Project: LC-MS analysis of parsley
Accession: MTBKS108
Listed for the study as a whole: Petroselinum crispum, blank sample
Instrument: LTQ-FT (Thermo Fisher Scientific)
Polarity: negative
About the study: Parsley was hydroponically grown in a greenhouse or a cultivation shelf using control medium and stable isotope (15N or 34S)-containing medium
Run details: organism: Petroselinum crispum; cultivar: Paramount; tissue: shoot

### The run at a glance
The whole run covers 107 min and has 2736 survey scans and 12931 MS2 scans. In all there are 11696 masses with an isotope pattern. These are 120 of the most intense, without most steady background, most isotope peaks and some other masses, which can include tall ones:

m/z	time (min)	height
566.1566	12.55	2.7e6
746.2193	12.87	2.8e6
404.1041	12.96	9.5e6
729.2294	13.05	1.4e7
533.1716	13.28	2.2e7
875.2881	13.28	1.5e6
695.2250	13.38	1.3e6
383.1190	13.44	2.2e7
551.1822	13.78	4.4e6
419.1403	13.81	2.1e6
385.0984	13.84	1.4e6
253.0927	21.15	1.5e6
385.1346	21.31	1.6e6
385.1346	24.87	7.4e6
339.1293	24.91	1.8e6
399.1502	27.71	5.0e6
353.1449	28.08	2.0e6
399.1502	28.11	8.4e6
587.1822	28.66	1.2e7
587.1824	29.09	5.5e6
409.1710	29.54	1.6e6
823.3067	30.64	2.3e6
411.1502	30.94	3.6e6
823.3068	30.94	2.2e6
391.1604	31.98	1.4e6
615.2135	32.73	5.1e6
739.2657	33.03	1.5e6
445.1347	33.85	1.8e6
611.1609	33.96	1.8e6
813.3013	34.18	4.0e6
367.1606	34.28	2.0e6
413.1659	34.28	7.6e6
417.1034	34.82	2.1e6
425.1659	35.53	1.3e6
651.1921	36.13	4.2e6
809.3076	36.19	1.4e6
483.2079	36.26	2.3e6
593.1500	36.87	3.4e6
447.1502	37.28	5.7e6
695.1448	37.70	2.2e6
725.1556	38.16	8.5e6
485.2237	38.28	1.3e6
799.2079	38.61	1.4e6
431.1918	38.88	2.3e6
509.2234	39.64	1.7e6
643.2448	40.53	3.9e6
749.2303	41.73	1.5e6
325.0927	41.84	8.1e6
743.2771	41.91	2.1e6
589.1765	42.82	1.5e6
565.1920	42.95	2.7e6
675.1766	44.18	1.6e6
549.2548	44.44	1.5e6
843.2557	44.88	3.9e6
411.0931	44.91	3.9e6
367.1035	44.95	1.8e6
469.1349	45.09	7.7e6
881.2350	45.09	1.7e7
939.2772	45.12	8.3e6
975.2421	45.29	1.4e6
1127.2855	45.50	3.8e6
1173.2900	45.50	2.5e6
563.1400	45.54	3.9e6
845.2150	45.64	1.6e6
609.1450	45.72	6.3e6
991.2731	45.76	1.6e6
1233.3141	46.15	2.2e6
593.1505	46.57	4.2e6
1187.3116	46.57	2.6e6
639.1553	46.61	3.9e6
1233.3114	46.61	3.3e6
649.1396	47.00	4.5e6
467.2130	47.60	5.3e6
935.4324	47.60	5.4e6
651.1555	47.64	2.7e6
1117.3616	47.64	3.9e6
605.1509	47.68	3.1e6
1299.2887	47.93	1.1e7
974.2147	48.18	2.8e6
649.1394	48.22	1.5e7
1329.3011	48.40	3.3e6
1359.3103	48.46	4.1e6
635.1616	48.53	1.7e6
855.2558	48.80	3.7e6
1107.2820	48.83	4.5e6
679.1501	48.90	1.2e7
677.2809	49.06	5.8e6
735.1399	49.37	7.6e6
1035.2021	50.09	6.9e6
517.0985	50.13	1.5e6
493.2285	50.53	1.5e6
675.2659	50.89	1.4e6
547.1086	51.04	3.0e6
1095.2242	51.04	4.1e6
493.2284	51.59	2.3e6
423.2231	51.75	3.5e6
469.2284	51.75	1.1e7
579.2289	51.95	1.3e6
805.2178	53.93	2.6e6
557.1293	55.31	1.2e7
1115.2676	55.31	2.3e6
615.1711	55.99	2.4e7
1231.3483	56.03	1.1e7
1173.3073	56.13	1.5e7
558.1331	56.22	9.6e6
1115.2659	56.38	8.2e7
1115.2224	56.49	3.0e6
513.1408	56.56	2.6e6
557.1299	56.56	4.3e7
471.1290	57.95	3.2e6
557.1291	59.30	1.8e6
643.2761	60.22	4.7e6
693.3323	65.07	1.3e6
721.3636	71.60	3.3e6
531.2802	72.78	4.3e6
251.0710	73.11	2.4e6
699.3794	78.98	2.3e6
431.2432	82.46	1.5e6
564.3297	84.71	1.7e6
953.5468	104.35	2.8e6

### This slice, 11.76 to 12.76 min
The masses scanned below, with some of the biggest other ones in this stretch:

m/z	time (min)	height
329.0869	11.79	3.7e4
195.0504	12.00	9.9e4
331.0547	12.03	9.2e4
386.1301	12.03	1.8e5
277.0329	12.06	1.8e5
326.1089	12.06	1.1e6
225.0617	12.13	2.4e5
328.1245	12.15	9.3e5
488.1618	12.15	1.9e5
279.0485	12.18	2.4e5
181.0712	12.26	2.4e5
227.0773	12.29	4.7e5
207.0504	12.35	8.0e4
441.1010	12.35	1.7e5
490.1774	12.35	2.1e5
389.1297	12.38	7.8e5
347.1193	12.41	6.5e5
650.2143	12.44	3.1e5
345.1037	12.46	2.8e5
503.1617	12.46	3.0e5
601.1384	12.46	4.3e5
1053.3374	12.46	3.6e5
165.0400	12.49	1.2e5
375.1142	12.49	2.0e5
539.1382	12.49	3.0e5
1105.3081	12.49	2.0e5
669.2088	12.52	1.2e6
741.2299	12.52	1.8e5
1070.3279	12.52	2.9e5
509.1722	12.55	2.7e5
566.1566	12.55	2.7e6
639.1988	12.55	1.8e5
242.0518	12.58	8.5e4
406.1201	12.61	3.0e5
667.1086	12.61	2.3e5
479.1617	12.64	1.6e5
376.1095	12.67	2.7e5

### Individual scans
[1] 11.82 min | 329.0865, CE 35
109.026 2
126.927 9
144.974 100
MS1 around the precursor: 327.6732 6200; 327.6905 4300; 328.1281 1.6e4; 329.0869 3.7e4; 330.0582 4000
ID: Candidate ion formulas, none certain: C18H15ClFN2O- 0.35.

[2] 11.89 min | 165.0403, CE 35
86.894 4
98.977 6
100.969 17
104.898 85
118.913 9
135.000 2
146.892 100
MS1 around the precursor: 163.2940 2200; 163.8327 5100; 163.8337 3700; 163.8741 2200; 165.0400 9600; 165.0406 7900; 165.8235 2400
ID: Tentative composition C5H9O6-. Much of the strong signal is not assigned to this ion. The spectrum may be mixed.

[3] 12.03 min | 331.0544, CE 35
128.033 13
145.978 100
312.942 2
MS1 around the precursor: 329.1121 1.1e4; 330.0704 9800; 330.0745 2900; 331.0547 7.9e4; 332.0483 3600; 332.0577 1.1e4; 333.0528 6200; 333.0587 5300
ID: Reads as inorganic or metal-containing ion.

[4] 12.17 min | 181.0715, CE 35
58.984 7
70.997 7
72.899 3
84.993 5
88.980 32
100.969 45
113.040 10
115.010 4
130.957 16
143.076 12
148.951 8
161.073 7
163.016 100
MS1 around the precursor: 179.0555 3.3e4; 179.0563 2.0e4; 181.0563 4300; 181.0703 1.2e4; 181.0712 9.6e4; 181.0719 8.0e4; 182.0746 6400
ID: Tentative composition C6H13O6-. Much of the strong signal is not assigned to this ion. The spectrum may be mixed.

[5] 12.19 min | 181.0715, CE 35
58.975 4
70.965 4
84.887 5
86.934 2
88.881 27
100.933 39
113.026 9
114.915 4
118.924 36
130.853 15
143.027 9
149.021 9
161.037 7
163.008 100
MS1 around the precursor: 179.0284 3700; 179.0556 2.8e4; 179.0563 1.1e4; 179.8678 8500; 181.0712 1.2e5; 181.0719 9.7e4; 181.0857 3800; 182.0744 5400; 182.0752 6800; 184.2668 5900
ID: Tentative composition C6H13O6-. Much of the strong signal is not assigned to this ion.

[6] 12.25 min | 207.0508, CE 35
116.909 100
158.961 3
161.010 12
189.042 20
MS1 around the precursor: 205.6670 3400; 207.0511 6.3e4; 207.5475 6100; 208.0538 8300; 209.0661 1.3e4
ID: Tentative composition C7H11O7-. Much of the strong signal is not assigned to this ion.

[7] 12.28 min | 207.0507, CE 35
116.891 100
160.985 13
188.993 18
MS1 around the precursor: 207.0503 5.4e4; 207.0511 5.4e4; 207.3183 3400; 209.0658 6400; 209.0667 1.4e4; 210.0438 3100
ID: Tentative composition C7H11O7-. A better scan would help confirm this. Much of the strong signal is not assigned to this ion. The spectrum may be mixed.

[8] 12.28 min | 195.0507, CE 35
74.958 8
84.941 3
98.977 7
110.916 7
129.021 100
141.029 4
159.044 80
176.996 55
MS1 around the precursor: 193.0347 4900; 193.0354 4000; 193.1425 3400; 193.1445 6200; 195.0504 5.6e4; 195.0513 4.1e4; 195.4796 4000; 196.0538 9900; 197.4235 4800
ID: Tentative composition C6H11O7-. Much of the strong signal is not assigned to this ion.

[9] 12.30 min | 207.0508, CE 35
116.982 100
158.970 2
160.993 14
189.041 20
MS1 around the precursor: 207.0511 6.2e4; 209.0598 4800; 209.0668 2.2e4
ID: The ion is C7H11O7-.
Possible structures for C7H12O7 [M-H]- (probability): 18% 1,2,3,4,5-pentahydroxycyclohexane-1-carboxylic acid, O=C(O)C1(O)CC(O)C(O)C(O)C1O; 82% other
Peak assignments: 116.982 = C3HO5- (C4H10O2 lost); 189.041 = C7H9O6- (H2O lost)

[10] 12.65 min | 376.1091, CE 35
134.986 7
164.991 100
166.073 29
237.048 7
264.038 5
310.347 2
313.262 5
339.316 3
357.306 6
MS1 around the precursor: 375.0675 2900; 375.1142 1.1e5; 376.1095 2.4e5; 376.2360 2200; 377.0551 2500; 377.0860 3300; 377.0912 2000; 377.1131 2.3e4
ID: Unassigned.

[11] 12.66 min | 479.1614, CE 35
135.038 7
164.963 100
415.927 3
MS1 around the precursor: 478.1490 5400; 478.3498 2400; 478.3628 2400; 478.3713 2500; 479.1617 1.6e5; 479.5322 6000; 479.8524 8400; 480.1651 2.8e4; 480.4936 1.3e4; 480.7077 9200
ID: Candidate ion formulas, none certain: C24H26F3N2O3S- 0.51. Top candidate: [M-H]- of C24H27F3N2O3S. Assuming C24H26F3N2O3S-: fragment formulas: 164.963 C5F3OS-, 135.038 C4H5F2N2O-.

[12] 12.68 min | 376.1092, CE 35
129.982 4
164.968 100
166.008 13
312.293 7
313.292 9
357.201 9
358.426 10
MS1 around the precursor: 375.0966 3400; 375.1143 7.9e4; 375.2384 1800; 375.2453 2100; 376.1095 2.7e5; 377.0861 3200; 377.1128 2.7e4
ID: Tentative composition C11H22NO13-.

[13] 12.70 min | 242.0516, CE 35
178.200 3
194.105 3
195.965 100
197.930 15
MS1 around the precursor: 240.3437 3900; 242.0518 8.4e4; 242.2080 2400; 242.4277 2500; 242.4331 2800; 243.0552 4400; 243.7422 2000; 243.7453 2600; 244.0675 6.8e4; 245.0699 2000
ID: Reads as inorganic or metal-containing ion.

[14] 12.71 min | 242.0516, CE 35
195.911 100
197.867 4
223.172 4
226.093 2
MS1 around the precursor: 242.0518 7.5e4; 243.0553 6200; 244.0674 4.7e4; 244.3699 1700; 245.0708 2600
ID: Reads as inorganic or metal-containing ion.

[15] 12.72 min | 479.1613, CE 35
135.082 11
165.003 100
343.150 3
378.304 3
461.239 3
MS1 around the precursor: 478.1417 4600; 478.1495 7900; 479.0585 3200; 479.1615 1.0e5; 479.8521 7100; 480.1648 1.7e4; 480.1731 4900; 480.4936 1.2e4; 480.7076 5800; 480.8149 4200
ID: Candidate ion formulas, none certain: C24H26F3N2O3S- 0.64. Top candidate: [M-H]- of C24H27F3N2O3S. Assuming C24H26F3N2O3S-: assigned ions: 165.003 C5H6FO3S-, 135.082 C9H11O-.

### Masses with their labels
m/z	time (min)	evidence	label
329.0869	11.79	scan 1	unassigned
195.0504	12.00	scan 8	tentatively C6H11O7- (the spectrum may be mixed)
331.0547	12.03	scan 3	probably an inorganic or metal-containing ion
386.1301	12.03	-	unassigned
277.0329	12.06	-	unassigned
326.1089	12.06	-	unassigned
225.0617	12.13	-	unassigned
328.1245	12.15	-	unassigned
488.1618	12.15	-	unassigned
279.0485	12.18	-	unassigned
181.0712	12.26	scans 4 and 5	tentatively C6H13O6- (the spectrum may be mixed)
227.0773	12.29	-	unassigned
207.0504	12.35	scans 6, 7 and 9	tentatively C7H11O7- (the spectrum may be mixed)
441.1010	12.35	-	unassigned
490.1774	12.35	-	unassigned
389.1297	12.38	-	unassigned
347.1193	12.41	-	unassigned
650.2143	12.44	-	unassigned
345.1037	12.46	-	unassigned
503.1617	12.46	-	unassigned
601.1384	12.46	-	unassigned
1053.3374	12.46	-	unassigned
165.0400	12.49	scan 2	tentatively C5H9O6- (the spectrum may be mixed)
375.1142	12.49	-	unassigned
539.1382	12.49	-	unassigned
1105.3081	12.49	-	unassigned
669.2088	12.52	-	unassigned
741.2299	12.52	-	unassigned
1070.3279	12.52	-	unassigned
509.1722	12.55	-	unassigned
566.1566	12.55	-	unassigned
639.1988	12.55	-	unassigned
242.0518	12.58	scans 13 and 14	probably an inorganic or metal-containing ion
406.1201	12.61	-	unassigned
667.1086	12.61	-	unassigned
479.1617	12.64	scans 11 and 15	unassigned
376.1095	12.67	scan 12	tentatively C11H22NO13-